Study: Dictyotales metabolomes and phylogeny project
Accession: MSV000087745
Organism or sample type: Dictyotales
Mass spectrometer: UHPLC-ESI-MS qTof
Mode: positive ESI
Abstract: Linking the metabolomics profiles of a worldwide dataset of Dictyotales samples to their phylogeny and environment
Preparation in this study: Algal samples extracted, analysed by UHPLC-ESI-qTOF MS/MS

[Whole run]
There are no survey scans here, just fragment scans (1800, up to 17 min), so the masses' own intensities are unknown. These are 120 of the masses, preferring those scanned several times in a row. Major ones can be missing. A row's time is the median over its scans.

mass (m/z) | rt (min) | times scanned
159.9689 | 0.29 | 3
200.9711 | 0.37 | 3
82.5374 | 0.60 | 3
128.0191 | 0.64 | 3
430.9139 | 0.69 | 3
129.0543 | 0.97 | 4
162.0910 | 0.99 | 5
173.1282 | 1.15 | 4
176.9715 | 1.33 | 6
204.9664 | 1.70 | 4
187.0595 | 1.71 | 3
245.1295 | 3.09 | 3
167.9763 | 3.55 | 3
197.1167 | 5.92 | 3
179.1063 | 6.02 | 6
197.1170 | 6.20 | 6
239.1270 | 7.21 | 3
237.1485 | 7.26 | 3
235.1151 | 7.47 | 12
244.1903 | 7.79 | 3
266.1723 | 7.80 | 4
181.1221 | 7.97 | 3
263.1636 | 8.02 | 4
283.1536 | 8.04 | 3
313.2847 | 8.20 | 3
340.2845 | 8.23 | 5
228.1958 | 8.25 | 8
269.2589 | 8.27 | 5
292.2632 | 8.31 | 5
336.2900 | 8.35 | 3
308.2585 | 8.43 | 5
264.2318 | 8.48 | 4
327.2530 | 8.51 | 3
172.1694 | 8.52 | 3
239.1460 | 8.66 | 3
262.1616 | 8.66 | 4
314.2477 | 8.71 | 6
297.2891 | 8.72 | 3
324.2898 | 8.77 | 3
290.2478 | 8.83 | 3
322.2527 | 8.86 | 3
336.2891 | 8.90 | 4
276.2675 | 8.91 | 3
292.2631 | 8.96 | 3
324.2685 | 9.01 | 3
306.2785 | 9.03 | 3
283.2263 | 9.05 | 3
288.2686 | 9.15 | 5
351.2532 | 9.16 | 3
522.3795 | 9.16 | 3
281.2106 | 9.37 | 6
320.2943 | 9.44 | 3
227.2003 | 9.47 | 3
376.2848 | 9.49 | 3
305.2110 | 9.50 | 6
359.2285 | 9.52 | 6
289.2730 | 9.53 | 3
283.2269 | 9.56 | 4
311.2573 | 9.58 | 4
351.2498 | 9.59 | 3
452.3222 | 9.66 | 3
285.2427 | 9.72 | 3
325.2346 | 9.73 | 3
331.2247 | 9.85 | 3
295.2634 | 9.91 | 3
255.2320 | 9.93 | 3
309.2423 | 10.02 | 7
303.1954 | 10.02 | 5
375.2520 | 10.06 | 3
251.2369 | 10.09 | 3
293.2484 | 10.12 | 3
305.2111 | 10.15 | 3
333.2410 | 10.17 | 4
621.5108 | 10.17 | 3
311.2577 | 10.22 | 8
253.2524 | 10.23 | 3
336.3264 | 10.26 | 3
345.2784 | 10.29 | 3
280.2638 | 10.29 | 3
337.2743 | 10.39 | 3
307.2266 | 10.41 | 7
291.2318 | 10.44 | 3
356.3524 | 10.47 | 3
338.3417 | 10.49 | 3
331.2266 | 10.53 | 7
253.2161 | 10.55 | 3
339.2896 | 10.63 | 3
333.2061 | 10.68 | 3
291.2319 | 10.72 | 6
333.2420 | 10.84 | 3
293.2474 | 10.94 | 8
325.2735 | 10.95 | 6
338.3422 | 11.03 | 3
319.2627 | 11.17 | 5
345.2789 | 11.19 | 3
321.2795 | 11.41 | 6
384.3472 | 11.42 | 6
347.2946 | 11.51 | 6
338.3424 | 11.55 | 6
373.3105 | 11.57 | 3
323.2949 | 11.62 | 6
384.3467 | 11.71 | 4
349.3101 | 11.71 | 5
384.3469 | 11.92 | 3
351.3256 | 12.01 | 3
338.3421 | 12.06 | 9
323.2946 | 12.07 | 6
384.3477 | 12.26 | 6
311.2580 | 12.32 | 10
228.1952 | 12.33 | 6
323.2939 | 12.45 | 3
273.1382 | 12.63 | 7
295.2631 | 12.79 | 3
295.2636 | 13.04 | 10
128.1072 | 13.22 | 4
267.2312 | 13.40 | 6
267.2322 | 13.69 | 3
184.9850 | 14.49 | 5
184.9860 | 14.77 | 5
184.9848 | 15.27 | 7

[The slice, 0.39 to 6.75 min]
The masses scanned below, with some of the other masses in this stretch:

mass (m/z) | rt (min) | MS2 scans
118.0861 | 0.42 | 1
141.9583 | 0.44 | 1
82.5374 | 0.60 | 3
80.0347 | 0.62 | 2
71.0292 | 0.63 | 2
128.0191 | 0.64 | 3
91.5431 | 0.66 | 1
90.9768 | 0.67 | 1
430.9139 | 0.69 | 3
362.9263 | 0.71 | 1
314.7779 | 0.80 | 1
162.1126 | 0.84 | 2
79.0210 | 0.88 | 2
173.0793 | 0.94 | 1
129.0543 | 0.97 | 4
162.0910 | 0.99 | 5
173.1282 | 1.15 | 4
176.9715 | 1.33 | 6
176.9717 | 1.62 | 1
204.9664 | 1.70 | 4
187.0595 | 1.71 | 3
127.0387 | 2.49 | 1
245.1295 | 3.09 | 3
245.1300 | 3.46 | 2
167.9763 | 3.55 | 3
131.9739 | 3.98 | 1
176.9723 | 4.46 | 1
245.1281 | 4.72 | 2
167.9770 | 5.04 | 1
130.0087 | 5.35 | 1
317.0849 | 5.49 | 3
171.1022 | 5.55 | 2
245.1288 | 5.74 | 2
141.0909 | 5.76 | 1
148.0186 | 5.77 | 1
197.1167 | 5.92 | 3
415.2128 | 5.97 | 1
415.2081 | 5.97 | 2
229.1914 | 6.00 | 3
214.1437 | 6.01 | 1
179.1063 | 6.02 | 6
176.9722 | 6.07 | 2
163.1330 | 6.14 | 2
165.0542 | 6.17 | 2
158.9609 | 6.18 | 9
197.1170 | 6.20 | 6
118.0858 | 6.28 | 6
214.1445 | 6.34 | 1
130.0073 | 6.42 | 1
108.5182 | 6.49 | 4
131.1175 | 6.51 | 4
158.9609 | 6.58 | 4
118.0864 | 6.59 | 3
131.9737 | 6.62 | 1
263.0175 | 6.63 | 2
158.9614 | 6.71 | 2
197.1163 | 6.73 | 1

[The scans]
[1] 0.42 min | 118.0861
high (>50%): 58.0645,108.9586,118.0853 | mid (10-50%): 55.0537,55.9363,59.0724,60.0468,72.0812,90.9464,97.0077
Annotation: Fragment formulas: 72.0812 C4H10N+, 58.0645 C3H8N+, 55.0537 C4H7+. The ion is C5H12NO2+.

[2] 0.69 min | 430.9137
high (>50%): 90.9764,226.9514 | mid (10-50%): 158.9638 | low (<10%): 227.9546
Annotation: Reads as salt cluster ion.

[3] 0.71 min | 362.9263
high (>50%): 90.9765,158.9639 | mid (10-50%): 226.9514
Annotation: Reads as salt cluster ion.

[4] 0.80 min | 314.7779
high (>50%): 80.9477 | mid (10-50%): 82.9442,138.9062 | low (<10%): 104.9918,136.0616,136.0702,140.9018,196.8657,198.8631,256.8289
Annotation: Reads as inorganic or metal-containing ion.

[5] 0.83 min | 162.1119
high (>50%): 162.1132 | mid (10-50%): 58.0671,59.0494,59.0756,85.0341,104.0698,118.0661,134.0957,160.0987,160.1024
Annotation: Assigned product ions: 104.0698 C4H10NO2+, 59.0494 C3H7O+. Ion formula probably C7H16NO3+. Some main peaks are unassigned, so the spectrum may be mixed.

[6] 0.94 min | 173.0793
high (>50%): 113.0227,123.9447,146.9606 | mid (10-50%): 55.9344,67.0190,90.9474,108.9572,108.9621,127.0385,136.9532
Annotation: Losses from the precursor: C2H6O to 127.0385. Fragments with one fitting formula: 113.0227 C5H5O3+.

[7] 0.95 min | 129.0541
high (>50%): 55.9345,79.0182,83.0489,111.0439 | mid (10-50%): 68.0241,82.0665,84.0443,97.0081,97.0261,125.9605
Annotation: Losses from the precursor: H2O to 111.0439, CH2O2 to 83.0489. Fragments with one fitting formula: 84.0443 C4H6NO+, 68.0241 C2H2N3+.

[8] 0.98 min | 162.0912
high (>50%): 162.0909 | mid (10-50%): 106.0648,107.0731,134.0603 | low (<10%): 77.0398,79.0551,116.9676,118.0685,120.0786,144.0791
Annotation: Peaks explained: 134.0603 C8H8NO+, 106.0648 C7H8N+. The ion is C10H12NO+.

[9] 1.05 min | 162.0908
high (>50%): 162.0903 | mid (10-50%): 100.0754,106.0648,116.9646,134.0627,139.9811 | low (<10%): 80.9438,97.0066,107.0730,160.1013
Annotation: Likely formula C10H11NO ([M+H]+, ion C10H12NO+).

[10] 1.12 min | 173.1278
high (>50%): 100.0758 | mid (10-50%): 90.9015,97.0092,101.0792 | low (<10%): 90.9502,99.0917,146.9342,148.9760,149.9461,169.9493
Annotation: Assigned product ions: 100.0758 C5H10NO+, 99.0917 C5H11N2+. Ion formula probably C8H17N2O2+.

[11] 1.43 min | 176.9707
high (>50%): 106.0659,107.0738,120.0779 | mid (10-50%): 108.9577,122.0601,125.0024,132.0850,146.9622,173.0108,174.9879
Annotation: Not annotated.

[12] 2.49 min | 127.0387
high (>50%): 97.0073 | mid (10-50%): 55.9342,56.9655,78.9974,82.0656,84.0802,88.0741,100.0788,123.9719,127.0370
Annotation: No annotation.

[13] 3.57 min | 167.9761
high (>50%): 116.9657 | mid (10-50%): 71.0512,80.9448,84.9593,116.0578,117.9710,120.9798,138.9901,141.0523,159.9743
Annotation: Reads as inorganic or metal-containing ion.

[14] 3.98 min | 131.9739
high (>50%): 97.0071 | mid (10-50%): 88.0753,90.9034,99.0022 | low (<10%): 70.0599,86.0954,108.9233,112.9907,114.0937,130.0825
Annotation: No annotation.

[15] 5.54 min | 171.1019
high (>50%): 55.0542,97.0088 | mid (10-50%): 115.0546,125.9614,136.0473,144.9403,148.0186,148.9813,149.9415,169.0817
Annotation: The ion is C9H15O3+. A better scan would help confirm this. Some main peaks are unassigned, so the spectrum may be mixed.

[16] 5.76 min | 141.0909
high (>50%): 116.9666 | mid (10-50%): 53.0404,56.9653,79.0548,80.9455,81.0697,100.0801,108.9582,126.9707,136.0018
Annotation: Peaks explained: 81.0697 C6H9+, 79.0548 C6H7+. Ion formula probably C8H13O2+. Some main peaks are unassigned, so the spectrum may be mixed.

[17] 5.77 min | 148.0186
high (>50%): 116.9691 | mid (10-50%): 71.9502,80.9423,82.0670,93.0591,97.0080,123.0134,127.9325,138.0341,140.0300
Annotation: Not annotated.

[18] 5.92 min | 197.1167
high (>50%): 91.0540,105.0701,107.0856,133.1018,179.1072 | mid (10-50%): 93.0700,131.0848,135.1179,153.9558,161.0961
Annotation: Peaks explained: 179.1072 C11H15O2+, 161.0961 C11H13O+, 133.1018 C10H13+, 107.0856 C8H11+, 105.0701 C8H9+, 91.0540 C7H7+. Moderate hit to Loliolide, CC1(C)CC(O)CC2(C)OC(=O)C=C12; C11H16O3 as [M+H]+. The formula is firmer than the structure. (Organoheterocyclic compounds / Benzofurans)

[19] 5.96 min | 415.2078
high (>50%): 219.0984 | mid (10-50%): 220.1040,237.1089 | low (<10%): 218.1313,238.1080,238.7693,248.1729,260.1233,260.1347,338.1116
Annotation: Comes out with scan 18, and together they fit one molecule, C11H16O3, as [M+H]+ there and [2M+Na]+ here. [2M+Na]+ of C11H16O3, probably Loliolide, CC1(C)CC(O)CC2(C)OC(=O)C=C12. Another ion of the same compound would help confirm this.

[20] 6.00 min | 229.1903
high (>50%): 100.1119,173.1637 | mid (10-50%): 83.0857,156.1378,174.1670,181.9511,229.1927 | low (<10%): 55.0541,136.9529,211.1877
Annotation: Ion formula probably C12H25N2O2+. The call may need more than this one scan.
Structure candidates for C12H24N2O2 [M+H]+, most likely first: N-[6-(propanoylamino)hexyl]propanamide, CCC(=O)NCCCCCCNC(=O)CC: 39%; not listed: 61%

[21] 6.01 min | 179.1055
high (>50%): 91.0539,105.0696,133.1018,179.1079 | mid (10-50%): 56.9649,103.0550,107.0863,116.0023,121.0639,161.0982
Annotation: Elutes with scan 19, and the two masses fit one molecule, C11H16O3, as [2M+Na]+ there and [M+H-H2O]+ here. The ion is then C11H15O2+.

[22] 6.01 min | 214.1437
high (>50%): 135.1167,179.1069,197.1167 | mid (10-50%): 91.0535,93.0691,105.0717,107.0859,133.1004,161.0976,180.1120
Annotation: Comes out with scan 19, and the two masses fit one molecule, C11H16O3, as [2M+Na]+ there and [M+NH4]+ here. So this ion is probably C11H20NO3+.
Structure candidates for C11H16O3 [M+NH4]+, most likely first: Loliolide, CC1(C)CC(O)CC2(C)OC(=O)C=C12: 48%; 8-hydroxy-5,5-dimethyl-4-oxatricyclo[5.2.1.02,6]decan-3-one, CC1(C)OC(=O)C2C3CC(O)C(C3)C21: 12%; not listed: 40%

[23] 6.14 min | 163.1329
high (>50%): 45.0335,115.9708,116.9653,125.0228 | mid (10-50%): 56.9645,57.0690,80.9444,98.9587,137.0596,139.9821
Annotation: Assigned ions: 57.0690 C4H9+, 45.0335 C2H5O+. Ion formula probably C8H19O3+. Some main peaks are unassigned, so the spectrum may be mixed.

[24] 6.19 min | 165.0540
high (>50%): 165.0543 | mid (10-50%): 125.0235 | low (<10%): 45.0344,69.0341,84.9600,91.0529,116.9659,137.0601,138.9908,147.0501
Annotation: Fragment formulas: 137.0601 C8H9O2+, 125.0235 C6H5O3+, 69.0341 C4H5O+, 45.0344 C2H5O+. The ion is C9H9O3+.

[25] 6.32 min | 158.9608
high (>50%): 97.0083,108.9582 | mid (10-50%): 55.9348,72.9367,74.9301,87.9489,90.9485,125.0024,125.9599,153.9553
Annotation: Reads as inorganic or metal-containing ion.

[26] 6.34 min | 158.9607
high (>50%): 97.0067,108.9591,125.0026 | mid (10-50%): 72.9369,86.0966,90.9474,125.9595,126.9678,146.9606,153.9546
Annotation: Reads as inorganic or metal-containing ion.

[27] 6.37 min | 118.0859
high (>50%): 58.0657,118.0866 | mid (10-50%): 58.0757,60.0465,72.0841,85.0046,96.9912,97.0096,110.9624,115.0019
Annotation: The ion is C5H12NO2+.

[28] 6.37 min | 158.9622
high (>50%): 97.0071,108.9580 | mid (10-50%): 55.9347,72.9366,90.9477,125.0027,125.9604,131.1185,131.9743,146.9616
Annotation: Reads as salt cluster ion.

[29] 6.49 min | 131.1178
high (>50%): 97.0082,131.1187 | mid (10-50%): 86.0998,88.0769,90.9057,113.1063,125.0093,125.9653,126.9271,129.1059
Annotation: Ion formula probably C6H15N2O+. Some main peaks are unassigned, so the spectrum may be mixed.

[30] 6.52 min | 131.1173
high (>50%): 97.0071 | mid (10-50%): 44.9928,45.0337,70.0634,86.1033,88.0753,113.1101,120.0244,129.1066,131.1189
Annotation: Peaks explained: 88.0753 C4H10NO+, 45.0337 C2H5O+. Ion formula probably C6H15N2O+. Some main peaks are unassigned, so the spectrum may be mixed.

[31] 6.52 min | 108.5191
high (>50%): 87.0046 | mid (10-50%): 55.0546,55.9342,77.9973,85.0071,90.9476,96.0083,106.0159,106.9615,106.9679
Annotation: No annotation.

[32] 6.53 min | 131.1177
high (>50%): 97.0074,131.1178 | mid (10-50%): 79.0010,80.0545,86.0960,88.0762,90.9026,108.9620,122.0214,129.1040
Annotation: Peaks explained: 88.0762 C4H10NO+, 86.0960 C5H12N+. Ion formula probably C6H15N2O+. Some main peaks are unassigned, so the spectrum may be mixed.

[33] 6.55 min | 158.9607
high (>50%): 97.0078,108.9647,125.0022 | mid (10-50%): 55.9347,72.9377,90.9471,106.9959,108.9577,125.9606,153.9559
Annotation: Reads as inorganic or metal-containing ion.

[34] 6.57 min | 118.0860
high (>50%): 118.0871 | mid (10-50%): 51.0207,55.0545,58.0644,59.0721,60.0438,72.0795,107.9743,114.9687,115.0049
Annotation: Fragment formulas: 60.0438 C2H6NO+, 58.0644 C3H8N+, 55.0545 C4H7+. The ion is C5H12NO2+.

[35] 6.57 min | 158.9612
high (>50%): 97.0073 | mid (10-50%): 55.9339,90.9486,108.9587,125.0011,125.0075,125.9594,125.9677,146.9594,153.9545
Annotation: Reads as inorganic or metal-containing ion.

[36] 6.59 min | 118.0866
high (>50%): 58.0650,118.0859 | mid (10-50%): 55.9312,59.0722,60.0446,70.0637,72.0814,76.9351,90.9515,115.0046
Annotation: Assigned ions: 72.0814 C4H10N+, 60.0446 C2H6NO+, 58.0650 C3H8N+. Ion formula probably C5H12NO2+.

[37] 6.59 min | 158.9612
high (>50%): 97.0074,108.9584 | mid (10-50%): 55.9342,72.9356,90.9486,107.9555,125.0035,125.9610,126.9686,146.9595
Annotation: Reads as inorganic or metal-containing ion.

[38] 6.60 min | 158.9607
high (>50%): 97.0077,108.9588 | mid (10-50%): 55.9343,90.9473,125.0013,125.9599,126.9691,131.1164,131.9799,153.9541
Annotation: Reads as inorganic or metal-containing ion. A better scan would help confirm this.

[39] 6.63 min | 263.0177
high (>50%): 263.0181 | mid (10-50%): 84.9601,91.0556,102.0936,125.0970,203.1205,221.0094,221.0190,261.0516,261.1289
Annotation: Not annotated.

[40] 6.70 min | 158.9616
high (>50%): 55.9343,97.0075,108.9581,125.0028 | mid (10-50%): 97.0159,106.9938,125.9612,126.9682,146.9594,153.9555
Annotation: Reads as salt cluster ion.

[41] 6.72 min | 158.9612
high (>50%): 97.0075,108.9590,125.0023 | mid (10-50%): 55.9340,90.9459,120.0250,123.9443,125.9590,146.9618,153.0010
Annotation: Reads as inorganic or metal-containing ion.

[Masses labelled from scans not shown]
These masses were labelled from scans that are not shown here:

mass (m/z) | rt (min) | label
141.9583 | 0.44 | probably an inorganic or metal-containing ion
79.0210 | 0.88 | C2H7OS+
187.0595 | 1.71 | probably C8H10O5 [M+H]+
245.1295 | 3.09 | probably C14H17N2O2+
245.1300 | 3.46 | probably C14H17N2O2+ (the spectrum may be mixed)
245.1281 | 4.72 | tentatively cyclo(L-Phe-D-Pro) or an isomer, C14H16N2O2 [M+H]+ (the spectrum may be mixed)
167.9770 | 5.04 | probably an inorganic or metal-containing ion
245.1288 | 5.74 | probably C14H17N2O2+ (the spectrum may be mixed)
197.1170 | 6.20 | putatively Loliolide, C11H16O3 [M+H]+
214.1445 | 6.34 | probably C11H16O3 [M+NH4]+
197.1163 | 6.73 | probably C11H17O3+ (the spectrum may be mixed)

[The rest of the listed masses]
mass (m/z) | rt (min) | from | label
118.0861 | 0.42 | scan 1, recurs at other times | probably C5H12NO2+ (perhaps background, or a peak's tail)
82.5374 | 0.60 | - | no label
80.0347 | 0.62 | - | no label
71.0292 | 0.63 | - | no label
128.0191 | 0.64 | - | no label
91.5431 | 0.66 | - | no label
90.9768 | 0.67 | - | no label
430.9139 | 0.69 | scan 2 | probably a salt cluster ion
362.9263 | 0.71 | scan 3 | probably a salt cluster ion
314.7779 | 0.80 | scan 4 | probably an inorganic or metal-containing ion
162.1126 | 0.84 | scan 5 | tentatively C7H16NO3+ (the spectrum may be mixed)
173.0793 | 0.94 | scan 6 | no label
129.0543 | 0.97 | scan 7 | no label
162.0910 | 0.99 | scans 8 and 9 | probably C10H11NO [M+H]+
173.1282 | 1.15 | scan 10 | tentatively C8H17N2O2+
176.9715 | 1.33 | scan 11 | no label
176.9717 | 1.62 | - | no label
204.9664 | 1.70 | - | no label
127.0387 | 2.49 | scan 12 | no label
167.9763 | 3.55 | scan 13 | probably an inorganic or metal-containing ion
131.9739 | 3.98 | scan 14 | no label
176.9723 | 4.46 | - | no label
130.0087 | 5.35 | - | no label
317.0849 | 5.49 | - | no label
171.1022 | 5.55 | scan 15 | probably C9H15O3+ (the spectrum may be mixed)
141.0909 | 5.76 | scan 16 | tentatively C8H13O2+ (the spectrum may be mixed)
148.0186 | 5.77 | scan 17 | no label
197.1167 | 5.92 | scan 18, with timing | probably [M+H]+ of the molecule that gives 415.2081 (likely Loliolide)
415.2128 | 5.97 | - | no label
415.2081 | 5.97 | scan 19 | likely Loliolide, C11H16O3 [2M+Na]+
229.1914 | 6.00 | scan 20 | tentatively C12H25N2O2+
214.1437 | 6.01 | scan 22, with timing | probably [M+NH4]+ of the molecule that gives 415.2081 (likely Loliolide)
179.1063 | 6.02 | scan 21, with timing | probably [M+H-H2O]+ of the molecule that gives 415.2081 (likely Loliolide)
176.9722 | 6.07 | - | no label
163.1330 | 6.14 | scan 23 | tentatively C8H19O3+ (the spectrum may be mixed)
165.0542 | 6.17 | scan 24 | C9H9O3+
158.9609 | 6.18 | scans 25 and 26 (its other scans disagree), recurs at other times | probably an inorganic or metal-containing ion (perhaps background, or a peak's tail)
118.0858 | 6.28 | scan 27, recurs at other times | probably C5H12NO2+ (perhaps background, or a peak's tail)
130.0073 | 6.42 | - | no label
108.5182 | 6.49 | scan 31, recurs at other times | no label (perhaps background, or a peak's tail)
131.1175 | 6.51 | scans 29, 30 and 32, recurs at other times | tentatively C6H15N2O+ (the spectrum may be mixed) (perhaps background, or a peak's tail)
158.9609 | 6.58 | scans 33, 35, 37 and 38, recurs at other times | probably an inorganic or metal-containing ion (perhaps background, or a peak's tail)
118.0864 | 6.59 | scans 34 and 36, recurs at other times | probably C5H12NO2+ (perhaps background, or a peak's tail)
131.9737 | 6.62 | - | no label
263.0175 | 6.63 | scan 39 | no label
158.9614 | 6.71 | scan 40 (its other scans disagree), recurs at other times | probably a salt cluster ion (perhaps background, or a peak's tail)

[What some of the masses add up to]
- At 5.97 min, 4 masses probably come from one molecule, likely Loliolide (C11H16O3): 415.2081 [2M+Na]+, 197.1167 [M+H]+, 214.1437 [M+NH4]+ and 179.1063 [M+H-H2O]+.